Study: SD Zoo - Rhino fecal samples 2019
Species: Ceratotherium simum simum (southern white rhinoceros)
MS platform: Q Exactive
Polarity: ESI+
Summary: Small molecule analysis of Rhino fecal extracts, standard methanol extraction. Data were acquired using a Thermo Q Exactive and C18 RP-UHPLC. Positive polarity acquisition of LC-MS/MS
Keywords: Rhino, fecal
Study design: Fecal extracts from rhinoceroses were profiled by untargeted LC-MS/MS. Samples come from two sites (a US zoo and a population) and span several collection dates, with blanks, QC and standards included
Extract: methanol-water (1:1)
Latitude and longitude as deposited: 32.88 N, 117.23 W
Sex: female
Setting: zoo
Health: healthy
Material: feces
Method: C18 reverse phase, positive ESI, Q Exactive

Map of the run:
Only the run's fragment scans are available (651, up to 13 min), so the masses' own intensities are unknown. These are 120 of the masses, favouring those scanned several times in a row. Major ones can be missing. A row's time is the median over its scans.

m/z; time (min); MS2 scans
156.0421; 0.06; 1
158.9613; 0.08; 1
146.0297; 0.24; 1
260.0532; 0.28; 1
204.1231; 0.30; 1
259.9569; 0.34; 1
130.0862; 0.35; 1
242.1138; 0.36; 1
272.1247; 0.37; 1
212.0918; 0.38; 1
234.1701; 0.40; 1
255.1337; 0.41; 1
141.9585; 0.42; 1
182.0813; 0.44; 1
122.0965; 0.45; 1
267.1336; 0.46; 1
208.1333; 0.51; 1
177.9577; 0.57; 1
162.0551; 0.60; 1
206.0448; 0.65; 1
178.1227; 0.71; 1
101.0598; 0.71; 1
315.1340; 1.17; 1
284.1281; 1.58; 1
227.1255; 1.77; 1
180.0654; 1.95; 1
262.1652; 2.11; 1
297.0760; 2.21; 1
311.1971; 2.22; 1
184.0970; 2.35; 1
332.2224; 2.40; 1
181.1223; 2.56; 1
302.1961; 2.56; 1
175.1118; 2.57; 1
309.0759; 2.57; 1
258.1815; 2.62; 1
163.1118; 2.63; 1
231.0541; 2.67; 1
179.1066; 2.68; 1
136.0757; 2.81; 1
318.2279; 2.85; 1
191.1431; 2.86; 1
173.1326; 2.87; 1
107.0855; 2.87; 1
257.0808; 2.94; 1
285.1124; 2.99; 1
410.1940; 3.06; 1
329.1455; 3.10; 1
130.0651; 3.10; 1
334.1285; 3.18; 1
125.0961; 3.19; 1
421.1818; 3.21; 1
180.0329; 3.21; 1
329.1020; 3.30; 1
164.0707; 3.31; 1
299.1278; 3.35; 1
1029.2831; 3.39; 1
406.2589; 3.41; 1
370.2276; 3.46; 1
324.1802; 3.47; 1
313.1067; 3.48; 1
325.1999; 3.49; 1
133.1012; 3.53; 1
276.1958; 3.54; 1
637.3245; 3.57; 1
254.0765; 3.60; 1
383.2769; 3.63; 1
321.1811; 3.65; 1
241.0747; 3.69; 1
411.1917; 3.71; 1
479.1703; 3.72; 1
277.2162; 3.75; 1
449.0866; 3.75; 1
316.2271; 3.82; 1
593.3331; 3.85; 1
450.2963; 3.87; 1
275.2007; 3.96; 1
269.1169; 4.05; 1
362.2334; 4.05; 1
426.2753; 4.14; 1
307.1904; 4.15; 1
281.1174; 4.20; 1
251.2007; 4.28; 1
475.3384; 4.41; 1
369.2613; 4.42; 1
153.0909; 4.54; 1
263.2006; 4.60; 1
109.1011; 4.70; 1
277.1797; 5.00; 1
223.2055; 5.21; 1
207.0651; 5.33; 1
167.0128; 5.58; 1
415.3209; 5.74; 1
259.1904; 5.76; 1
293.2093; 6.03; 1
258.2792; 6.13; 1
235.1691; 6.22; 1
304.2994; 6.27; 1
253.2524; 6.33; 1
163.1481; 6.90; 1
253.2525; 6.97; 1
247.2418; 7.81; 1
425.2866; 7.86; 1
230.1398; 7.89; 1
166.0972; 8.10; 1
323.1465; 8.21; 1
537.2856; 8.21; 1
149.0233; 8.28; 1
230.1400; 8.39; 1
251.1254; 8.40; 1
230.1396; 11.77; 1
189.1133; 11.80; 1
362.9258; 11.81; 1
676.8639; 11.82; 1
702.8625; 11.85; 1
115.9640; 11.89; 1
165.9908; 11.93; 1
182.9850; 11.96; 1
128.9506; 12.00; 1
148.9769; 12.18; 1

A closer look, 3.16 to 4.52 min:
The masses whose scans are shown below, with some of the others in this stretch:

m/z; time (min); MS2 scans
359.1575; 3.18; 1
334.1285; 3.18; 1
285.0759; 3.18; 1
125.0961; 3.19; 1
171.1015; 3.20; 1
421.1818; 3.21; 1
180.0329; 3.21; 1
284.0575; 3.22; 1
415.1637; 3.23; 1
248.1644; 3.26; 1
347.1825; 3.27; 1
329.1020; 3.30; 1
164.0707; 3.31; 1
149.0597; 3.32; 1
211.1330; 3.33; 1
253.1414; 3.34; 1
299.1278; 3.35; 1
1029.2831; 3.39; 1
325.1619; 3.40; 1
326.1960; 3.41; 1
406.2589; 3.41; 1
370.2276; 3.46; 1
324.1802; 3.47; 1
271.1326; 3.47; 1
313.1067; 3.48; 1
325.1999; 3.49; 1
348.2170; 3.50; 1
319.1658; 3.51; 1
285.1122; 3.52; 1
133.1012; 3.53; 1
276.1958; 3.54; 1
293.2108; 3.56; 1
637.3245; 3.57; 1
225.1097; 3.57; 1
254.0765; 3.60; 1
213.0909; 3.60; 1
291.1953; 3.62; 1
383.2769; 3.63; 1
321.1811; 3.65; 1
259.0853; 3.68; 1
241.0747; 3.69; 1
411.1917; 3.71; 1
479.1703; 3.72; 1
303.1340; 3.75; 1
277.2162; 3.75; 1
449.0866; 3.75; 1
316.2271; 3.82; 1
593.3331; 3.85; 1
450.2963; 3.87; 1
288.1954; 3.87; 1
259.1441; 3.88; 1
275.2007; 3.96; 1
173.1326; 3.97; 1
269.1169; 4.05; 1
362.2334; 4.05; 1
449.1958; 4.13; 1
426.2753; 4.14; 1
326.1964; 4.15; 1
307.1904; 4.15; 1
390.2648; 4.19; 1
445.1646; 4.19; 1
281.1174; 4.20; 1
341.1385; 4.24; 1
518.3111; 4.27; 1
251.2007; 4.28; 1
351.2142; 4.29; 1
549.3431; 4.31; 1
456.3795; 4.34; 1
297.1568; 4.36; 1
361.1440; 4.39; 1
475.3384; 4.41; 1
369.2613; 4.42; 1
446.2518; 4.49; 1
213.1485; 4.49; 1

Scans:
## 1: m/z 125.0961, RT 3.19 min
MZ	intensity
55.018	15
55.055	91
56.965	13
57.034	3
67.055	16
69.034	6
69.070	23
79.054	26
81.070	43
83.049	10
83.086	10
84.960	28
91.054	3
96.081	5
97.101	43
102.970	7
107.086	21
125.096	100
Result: Ion formula C8H13O+; adduct and structure open. (p = 1.00).
Annotated peaks:
- m/z 55.018 C3H3O+ (loss of C5H10)
- m/z 55.055 C4H7+ (loss of C4H6O)
- m/z 67.055 C5H7+ (loss of C3H6O)
- m/z 69.034 C4H5O+ (loss of C4H8)
- m/z 69.070 C5H9+ (loss of C3H4O)
- m/z 79.054 C6H7+ (loss of C2H6O)
- m/z 81.070 C6H9+ (loss of C2H4O)
- m/z 83.049 C5H7O+ (loss of C3H6)
- m/z 83.086 C6H11+ (loss of C2H2O)
- m/z 97.101 C7H13+ (loss of CO)
- m/z 107.086 C8H11+ (loss of H2O)
- m/z 125.096 precursor

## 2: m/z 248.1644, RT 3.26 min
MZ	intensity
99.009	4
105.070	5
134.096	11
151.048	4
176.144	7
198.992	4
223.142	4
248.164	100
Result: Ion formula C15H22NO2+; adduct and structure open. (p = 0.96).
Chance of each structure for C15H21NO2 [M+H]+:
- 8-(2-phenylethyl)-1,4-dioxa-8-azaspiro[4.5]decane, c1ccc(CCN2CCC3(CC2)OCCO3)cc1: 0.20
- other: 0.80
Annotated peaks:
- m/z 105.070 C8H9+
- m/z 134.096 C9H12N+
- m/z 176.144 C12H18N+ (loss of C3H4O2)
- m/z 248.164 precursor

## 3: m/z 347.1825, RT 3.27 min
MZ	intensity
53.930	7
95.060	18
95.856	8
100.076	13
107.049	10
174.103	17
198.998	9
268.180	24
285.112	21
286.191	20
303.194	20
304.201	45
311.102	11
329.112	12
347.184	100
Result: Best ion formula, uncertain: C18H28NaO5+. Another ion of the same compound would help confirm this.

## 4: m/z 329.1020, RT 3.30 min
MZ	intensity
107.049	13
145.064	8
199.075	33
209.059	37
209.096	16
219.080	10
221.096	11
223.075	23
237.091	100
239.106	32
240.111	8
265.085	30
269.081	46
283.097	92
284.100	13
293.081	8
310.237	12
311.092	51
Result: Likely formula C18H16O6 ([M+H]+, ion C18H17O6+). (p = 0.96).
Annotated peaks:
- m/z 107.049 C7H7O+
- m/z 145.064 C10H9O+
- m/z 199.075 C13H11O2+
- m/z 209.059 C14H9O2+
- m/z 209.096 C15H13O+
- m/z 219.080 C16H11O+
- m/z 221.096 C16H13O+
- m/z 223.075 C15H11O2+
- m/z 237.091 C16H13O2+ (loss of C2H4O4)
- m/z 265.085 C17H13O3+ (loss of CH2O2 + H2O)
- m/z 269.081 C16H13O4+ (loss of C2H4O2)
- m/z 283.097 C17H15O4+ (loss of CH2O2)
- m/z 293.081 C18H13O4+ (loss of 2 H2O)
- m/z 311.092 C18H15O5+ (loss of H2O)

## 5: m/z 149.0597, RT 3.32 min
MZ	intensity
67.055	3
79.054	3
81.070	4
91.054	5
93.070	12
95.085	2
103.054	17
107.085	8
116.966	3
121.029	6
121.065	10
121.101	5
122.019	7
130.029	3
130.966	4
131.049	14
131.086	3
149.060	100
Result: Ion formula C9H9O2+; adduct and structure open. (p = 1.00).
Annotated peaks:
- m/z 67.055 C5H7+ (loss of C4H2O2)
- m/z 79.054 C6H7+ (loss of C3H2O2)
- m/z 91.054 C7H7+ (loss of C2H2O2)
- m/z 93.070 C7H9+ (loss of C2O2)
- m/z 103.054 C8H7+ (loss of CH2O2)
- m/z 121.029 C7H5O2+ (loss of C2H4)
- m/z 121.065 C8H9O+ (loss of CO)
- m/z 131.049 C9H7O+ (loss of H2O)
- m/z 149.060 precursor

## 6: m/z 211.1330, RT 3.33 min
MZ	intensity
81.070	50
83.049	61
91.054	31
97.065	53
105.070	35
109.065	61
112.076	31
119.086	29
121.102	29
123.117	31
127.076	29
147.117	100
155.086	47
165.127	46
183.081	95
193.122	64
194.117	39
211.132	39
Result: Ion formula C12H19O3+; adduct and structure open. (p = 1.00).
Annotated peaks:
- m/z 81.070 C6H9+
- m/z 83.049 C5H7O+
- m/z 91.054 C7H7+
- m/z 97.065 C6H9O+
- m/z 105.070 C8H9+
- m/z 109.065 C7H9O+
- m/z 119.086 C9H11+ (loss of C3H8O3)
- m/z 121.102 C9H13+ (loss of C3H6O3)
- m/z 123.117 C9H15+ (loss of C3H4O3)
- m/z 127.076 C7H11O2+ (loss of C5H8O)
- m/z 147.117 C11H15+ (loss of CH2O2 + H2O)
- m/z 165.127 C11H17O+ (loss of CH2O2)
- m/z 193.122 C12H17O2+ (loss of H2O)
- m/z 211.132 precursor

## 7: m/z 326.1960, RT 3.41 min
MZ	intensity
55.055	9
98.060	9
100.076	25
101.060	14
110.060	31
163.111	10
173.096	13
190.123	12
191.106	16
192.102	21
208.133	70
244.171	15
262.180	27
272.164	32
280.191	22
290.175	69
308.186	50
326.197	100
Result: Ion formula C17H28NO5+; adduct and structure open. (p = 0.99).
Annotated peaks:
- m/z 55.055 C4H7+
- m/z 98.060 C5H8NO+
- m/z 100.076 C5H10NO+
- m/z 101.060 C5H9O2+
- m/z 110.060 C6H8NO+
- m/z 163.111 C11H15O+
- m/z 173.096 C12H13O+
- m/z 190.123 C12H16NO+
- m/z 191.106 C12H15O2+
- m/z 192.102 C11H14NO2+
- m/z 208.133 C12H18NO2+
- m/z 262.180 C16H24NO2+ (loss of CH2O2 + H2O)
- m/z 272.164 C17H22NO2+ (loss of 3 H2O)
- m/z 280.191 C16H26NO3+ (loss of CH2O2)
- m/z 290.175 C17H24NO3+ (loss of 2 H2O)
- m/z 308.186 C17H26NO4+ (loss of H2O)
- m/z 326.197 precursor

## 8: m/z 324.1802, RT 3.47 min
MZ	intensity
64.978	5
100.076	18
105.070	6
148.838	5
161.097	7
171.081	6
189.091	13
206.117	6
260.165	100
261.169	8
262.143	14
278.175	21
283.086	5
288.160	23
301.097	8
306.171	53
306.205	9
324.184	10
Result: Ion formula C17H26NO5+; adduct and structure open. (p = 1.00).
Annotated peaks:
- m/z 100.076 C5H10NO+
- m/z 105.070 C8H9+
- m/z 161.097 C11H13O+
- m/z 171.081 C12H11O+
- m/z 189.091 C12H13O2+
- m/z 206.117 C12H16NO2+
- m/z 260.165 C16H22NO2+ (loss of CH2O2 + H2O)
- m/z 262.143 C15H20NO3+ (loss of C2H6O2)
- m/z 278.175 C16H24NO3+ (loss of CH2O2)
- m/z 288.160 C17H22NO3+ (loss of 2 H2O)
- m/z 306.171 C17H24NO4+ (loss of H2O)
- m/z 324.184 precursor

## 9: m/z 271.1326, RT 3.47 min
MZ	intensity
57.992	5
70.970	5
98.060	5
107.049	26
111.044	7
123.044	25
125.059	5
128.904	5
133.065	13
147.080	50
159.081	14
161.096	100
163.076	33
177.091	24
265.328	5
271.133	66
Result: Ion formula C17H19O3+; adduct and structure open. (p = 1.00).
Annotated peaks:
- m/z 107.049 C7H7O+
- m/z 111.044 C6H7O2+
- m/z 123.044 C7H7O2+
- m/z 125.059 C7H9O2+
- m/z 133.065 C9H9O+
- m/z 147.080 C10H11O+
- m/z 159.081 C11H11O+
- m/z 161.096 C11H13O+
- m/z 163.076 C10H11O2+
- m/z 177.091 C11H13O2+ (loss of C6H6O)
- m/z 271.133 precursor

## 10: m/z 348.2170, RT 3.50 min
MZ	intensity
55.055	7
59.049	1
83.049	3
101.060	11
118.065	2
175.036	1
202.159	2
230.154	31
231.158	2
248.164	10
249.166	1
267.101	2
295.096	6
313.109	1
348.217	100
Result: Best ion formula, uncertain: C20H30NO4+. (p = 0.89).
Annotated peaks:
- m/z 55.055 C4H7+
- m/z 83.049 C5H7O+
- m/z 101.060 C5H9O2+
- m/z 118.065 C8H8N+
- m/z 202.159 C14H20N+
- m/z 230.154 C15H20NO+
- m/z 248.164 C15H22NO2+
- m/z 348.217 precursor

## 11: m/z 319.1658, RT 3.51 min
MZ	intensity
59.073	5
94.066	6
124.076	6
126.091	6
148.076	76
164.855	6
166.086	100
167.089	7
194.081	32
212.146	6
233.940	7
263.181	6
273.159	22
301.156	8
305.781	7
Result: Likely formula C17H22N2O4 ([M+H]+, ion C17H23N2O4+). (p = 0.94).
Annotated peaks:
- m/z 94.066 C6H8N+
- m/z 124.076 C7H10NO+
- m/z 126.091 C7H12NO+
- m/z 148.076 C9H10NO+
- m/z 166.086 C9H12NO2+
- m/z 194.081 C10H12NO3+
- m/z 273.159 C16H21N2O2+ (loss of CH2O2)
- m/z 301.156 C17H21N2O3+ (loss of H2O)

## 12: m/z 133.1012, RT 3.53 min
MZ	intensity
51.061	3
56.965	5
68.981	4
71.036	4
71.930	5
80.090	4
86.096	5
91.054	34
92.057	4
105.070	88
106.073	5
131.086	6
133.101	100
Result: Likely formula C10H14O ([M+H-H2O]+, ion C10H13+). This scan alone may not settle the call. (p = 0.80).
Annotated peaks:
- m/z 91.054 C7H7+ (loss of C3H6)
- m/z 105.070 C8H9+ (loss of C2H4)
- m/z 133.101 precursor

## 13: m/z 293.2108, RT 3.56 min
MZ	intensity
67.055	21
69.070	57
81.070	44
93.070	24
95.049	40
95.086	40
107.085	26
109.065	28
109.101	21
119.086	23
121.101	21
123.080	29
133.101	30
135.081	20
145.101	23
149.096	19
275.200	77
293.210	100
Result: Ion formula C18H29O3+; adduct and structure open. (p = 0.99).
Annotated peaks:
- m/z 67.055 C5H7+
- m/z 69.070 C5H9+
- m/z 81.070 C6H9+
- m/z 93.070 C7H9+
- m/z 95.049 C6H7O+
- m/z 95.086 C7H11+
- m/z 107.085 C8H11+
- m/z 109.065 C7H9O+
- m/z 109.101 C8H13+
- m/z 119.086 C9H11+
- m/z 121.101 C9H13+
- m/z 123.080 C8H11O+
- m/z 133.101 C10H13+
- m/z 135.081 C9H11O+
- m/z 145.101 C11H13+
- m/z 149.096 C10H13O+
- m/z 275.200 C18H27O2+ (loss of H2O)
- m/z 293.210 precursor

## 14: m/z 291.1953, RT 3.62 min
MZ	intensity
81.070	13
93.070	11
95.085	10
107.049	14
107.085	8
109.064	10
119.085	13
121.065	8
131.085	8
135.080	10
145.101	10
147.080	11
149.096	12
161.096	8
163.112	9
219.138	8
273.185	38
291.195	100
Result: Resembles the [M+H]+ spectrum of 8-[3-oxo-2-[(E)-pent-2-enyl]cyclopenten-1-yl]octanoic acid (CCC=CCC1=C(CCCCCCCC(=O)O)CCC1=O, m/z 293.2111); the precursor differs by -H2. Likely C18H26O3, observed as [M+H]+. The link is tentative.
Annotated peaks:
- m/z 81.070 C6H9+
- m/z 93.070 C7H9+
- m/z 95.085 C7H11+
- m/z 107.049 C7H7O+
- m/z 107.085 C8H11+
- m/z 109.064 C7H9O+
- m/z 119.085 C9H11+
- m/z 121.065 C8H9O+
- m/z 131.085 C10H11+
- m/z 135.080 C9H11O+
- m/z 145.101 C11H13+
- m/z 147.080 C10H11O+
- m/z 149.096 C10H13O+
- m/z 161.096 C11H13O+
- m/z 163.112 C11H15O+
- m/z 219.138 C14H19O2+ (loss of C4H8O)
- m/z 273.185 C18H25O2+ (loss of H2O)
- m/z 291.195 precursor

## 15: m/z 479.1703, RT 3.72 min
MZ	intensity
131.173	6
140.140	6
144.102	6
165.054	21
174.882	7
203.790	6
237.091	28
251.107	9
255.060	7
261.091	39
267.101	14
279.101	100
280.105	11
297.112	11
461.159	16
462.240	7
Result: Best ion formula, uncertain: C27H27O8+. (p = 0.83).
Annotated peaks:
- m/z 165.054 C9H9O3+
- m/z 237.091 C16H13O2+
- m/z 251.107 C17H15O2+
- m/z 261.091 C18H13O2+
- m/z 267.101 C17H15O3+
- m/z 279.101 C18H15O3+
- m/z 297.112 C18H17O4+
- m/z 461.159 C27H25O7+ (loss of H2O)

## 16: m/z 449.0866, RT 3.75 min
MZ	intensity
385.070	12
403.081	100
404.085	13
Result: Likely formula C24H16O9 ([M+H]+, ion C24H17O9+). (p = 0.97).
Chance of each structure for C24H16O9 [M+H]+:
- CC(C(=O)O)c1c(O)cc2c(c1C(=O)O)C1(OC(=O)c3ccccc31)c1ccc(O)cc1O2: 0.04
- 11-O-Demethyl-6-deoxypradinone I, Cc1cc2c(c(O)c1C(=O)O)-c1c(cc3c(c1O)C(=O)c1cc(O)cc(O)c1C3=O)CC2O: 0.04
- CC(C(=O)O)c1ccc2c(c1C(=O)O)C(=O)OC21c2ccc(O)cc2Oc2cc(O)ccc21: 0.04
- other: 0.88
Annotated peaks:
- m/z 385.070 C23H13O6+ (loss of CH2O2 + H2O)
- m/z 403.081 C23H15O7+ (loss of CH2O2)

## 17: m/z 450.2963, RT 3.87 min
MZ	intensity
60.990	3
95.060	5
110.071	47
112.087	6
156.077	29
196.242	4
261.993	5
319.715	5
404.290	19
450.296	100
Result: Likely formula C24H39N3O5 ([M+H]+, ion C24H40N3O5+). (p = 0.74). Likely class: Carboxylic acids and derivatives.
Annotated peaks:
- m/z 95.060 C5H7N2+
- m/z 110.071 C5H8N3+
- m/z 112.087 C5H10N3+
- m/z 156.077 C6H10N3O2+
- m/z 404.290 C23H38N3O3+ (loss of CH2O2)
- m/z 450.296 precursor

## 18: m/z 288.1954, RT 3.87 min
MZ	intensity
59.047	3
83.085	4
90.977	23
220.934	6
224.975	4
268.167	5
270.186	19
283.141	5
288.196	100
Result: Best ion formula, uncertain: C18H26NO2+. This scan alone may not settle the call.

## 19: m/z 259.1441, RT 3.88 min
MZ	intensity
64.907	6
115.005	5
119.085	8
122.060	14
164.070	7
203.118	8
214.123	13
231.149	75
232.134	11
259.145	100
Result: Ion formula C15H19N2O2+; adduct and structure open. (p = 1.00).
Annotated peaks:
- m/z 119.085 C9H11+
- m/z 122.060 C7H8NO+
- m/z 164.070 C9H10NO2+ (loss of C6H9N)
- m/z 203.118 C12H15N2O+ (loss of C3H4O)
- m/z 214.123 C14H16NO+ (loss of CH3NO)
- m/z 231.149 C14H19N2O+ (loss of CO)
- m/z 232.134 C14H18NO2+ (loss of HCN)
- m/z 259.145 precursor

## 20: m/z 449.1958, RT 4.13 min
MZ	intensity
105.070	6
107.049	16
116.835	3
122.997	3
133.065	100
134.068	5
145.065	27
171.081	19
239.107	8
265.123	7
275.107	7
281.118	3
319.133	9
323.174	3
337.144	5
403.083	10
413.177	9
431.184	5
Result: Likely formula C27H28O6 ([M+H]+, ion C27H29O6+). (p = 0.90).
Annotated peaks:
- m/z 105.070 C8H9+
- m/z 107.049 C7H7O+
- m/z 133.065 C9H9O+
- m/z 145.065 C10H9O+
- m/z 171.081 C12H11O+
- m/z 239.107 C16H15O2+
- m/z 265.123 C18H17O2+
- m/z 275.107 C19H15O2+
- m/z 319.133 C21H19O3+
- m/z 337.144 C21H21O4+

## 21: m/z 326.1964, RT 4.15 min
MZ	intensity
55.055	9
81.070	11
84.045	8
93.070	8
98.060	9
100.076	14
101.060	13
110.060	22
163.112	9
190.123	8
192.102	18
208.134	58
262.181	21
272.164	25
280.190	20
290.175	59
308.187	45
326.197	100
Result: Ion formula C17H28NO5+; adduct and structure open. (p = 0.99).
Annotated peaks:
- m/z 55.055 C4H7+
- m/z 81.070 C6H9+
- m/z 84.045 C4H6NO+
- m/z 93.070 C7H9+
- m/z 98.060 C5H8NO+
- m/z 100.076 C5H10NO+
- m/z 101.060 C5H9O2+
- m/z 110.060 C6H8NO+
- m/z 163.112 C11H15O+
- m/z 190.123 C12H16NO+
- m/z 192.102 C11H14NO2+
- m/z 208.134 C12H18NO2+
- m/z 272.164 C17H22NO2+ (loss of 3 H2O)
- m/z 280.190 C16H26NO3+ (loss of CH2O2)
- m/z 290.175 C17H24NO3+ (loss of 2 H2O)
- m/z 308.187 C17H26NO4+ (loss of H2O)
- m/z 326.197 precursor

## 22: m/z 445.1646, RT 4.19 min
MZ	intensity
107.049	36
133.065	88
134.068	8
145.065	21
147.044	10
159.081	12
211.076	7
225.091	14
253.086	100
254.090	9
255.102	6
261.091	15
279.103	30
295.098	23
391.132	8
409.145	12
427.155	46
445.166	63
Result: Likely formula C27H24O6 ([M+H]+, ion C27H25O6+). (p = 0.96).
Annotated peaks:
- m/z 107.049 C7H7O+
- m/z 133.065 C9H9O+
- m/z 145.065 C10H9O+
- m/z 147.044 C9H7O2+
- m/z 159.081 C11H11O+
- m/z 211.076 C14H11O2+
- m/z 225.091 C15H13O2+
- m/z 253.086 C16H13O3+
- m/z 255.102 C16H15O3+
- m/z 261.091 C18H13O2+
- m/z 279.103 C18H15O3+
- m/z 409.145 C27H21O4+ (loss of 2 H2O)
- m/z 427.155 C27H23O5+ (loss of H2O)
- m/z 445.166 precursor

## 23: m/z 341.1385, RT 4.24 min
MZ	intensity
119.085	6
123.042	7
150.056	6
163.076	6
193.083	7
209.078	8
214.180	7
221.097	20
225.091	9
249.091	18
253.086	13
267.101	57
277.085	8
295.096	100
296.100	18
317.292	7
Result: Likely formula C20H20O5 ([M+H]+, ion C20H21O5+). (p = 0.84).
Chance of each structure for C20H20O5 [M+H]+:
- CCOC1(C)c2ccc3c(c2CCC1O)C(=O)C(=O)c1c(C)coc1-3: 0.10
- CCOC(=O)C1C(C)COC12OC(=O)c1c2ccc2c(C)cccc12: 0.05
- 3-[6-(3-ethoxy-3-oxopropyl)dibenzofuran-4-yl]propanoic acid, CCOC(=O)CCc1cccc2c1oc1c(CCC(=O)O)cccc12: 0.04
- other: 0.81
Annotated peaks:
- m/z 119.085 C9H11+
- m/z 163.076 C10H11O2+
- m/z 221.097 C16H13O+
- m/z 225.091 C15H13O2+
- m/z 249.091 C17H13O2+ (loss of C3H8O3)
- m/z 253.086 C16H13O3+ (loss of C4H8O2)
- m/z 267.101 C17H15O3+ (loss of C3H6O2)
- m/z 295.096 C18H15O4+ (loss of C2H6O)

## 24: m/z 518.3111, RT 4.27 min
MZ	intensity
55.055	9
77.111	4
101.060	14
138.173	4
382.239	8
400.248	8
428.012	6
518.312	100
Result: Best ion formula, uncertain: C29H44NO7+. (p = 0.62).
Annotated peaks:
- m/z 55.055 C4H7+
- m/z 101.060 C5H9O2+
- m/z 400.248 C24H34NO4+
- m/z 518.312 precursor

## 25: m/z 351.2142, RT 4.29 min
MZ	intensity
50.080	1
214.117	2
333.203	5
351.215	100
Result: Best ion formula, uncertain: C18H32NaO5+. (p = 0.83).
Annotated peaks:
- m/z 333.203 C18H30NaO4+ (loss of H2O)
- m/z 351.215 precursor

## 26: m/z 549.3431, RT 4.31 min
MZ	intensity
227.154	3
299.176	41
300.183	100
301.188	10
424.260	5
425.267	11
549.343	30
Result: Candidate ion formulas, none certain: C32H45N4O4+, score 0.12. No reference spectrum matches.

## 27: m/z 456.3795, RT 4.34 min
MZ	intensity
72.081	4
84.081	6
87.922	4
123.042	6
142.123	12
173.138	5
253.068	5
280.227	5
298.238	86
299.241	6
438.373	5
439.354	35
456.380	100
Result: Likely formula C25H49N3O4 ([M+H]+, ion C25H50N3O4+). (p = 0.84). Likely class: Fatty Acyls.
Annotated peaks:
- m/z 72.081 C4H10N+
- m/z 84.081 C5H10N+
- m/z 142.123 C8H16NO+
- m/z 280.227 C17H30NO2+
- m/z 298.238 C17H32NO3+
- m/z 439.354 C25H47N2O4+ (loss of NH3)
- m/z 456.380 precursor

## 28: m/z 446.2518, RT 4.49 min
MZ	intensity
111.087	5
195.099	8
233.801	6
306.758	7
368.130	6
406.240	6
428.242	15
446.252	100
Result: Best ion formula, uncertain: C23H37NNaO6+. This scan alone may not settle the call.

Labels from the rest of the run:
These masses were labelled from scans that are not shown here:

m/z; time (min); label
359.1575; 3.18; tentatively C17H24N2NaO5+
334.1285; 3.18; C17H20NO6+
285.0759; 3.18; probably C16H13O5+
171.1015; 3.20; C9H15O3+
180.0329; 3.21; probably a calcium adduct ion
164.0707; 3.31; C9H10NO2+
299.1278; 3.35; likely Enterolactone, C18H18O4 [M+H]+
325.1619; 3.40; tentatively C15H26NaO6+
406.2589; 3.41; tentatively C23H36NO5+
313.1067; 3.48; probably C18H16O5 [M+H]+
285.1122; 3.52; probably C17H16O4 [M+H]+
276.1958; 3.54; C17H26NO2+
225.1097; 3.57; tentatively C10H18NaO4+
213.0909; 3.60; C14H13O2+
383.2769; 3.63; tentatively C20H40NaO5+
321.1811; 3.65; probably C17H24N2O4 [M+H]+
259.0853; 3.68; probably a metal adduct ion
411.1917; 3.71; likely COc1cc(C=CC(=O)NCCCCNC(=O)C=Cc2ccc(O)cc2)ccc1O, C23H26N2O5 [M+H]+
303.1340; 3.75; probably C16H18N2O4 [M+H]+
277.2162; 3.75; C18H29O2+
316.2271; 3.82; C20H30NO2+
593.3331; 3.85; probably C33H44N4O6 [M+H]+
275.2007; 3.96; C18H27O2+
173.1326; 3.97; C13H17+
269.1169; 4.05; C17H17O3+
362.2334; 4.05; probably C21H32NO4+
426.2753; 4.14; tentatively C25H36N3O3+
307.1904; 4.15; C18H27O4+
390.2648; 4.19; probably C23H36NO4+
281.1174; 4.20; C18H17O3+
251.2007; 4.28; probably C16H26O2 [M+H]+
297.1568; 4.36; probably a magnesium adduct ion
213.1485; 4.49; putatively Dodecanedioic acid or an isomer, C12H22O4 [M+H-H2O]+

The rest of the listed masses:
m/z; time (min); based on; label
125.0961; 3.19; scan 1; C8H13O+
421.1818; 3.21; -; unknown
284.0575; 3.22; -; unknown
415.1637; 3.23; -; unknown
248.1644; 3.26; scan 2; C15H22NO2+
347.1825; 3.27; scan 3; tentatively C18H28NaO5+
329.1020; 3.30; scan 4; probably C18H16O6 [M+H]+
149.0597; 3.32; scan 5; C9H9O2+
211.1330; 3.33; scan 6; C12H19O3+
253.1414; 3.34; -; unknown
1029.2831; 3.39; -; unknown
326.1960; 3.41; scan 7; C17H28NO5+
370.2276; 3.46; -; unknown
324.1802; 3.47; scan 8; C17H26NO5+
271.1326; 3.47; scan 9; C17H19O3+
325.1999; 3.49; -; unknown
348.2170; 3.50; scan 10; tentatively C20H30NO4+
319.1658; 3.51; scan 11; probably C17H22N2O4 [M+H]+
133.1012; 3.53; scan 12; probably C10H14O [M+H-H2O]+
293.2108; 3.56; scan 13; C18H29O3+
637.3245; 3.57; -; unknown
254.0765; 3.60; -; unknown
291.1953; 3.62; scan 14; probably C18H26O3 [M+H]+
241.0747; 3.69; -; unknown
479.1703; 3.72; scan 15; tentatively C27H27O8+
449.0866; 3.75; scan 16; probably C24H16O9 [M+H]+
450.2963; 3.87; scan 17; probably C24H39N3O5 [M+H]+
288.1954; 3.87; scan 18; tentatively C18H26NO2+
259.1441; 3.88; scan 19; C15H19N2O2+
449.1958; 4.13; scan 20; probably C27H28O6 [M+H]+
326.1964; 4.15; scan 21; C17H28NO5+
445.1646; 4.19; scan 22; probably C27H24O6 [M+H]+
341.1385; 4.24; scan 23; probably C20H20O5 [M+H]+
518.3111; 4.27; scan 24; tentatively C29H44NO7+
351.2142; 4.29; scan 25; tentatively C18H32NaO5+
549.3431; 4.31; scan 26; unknown
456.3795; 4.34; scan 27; probably C25H49N3O4 [M+H]+
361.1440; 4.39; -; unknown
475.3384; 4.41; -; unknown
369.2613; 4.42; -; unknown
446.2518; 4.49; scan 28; tentatively C23H37NNaO6+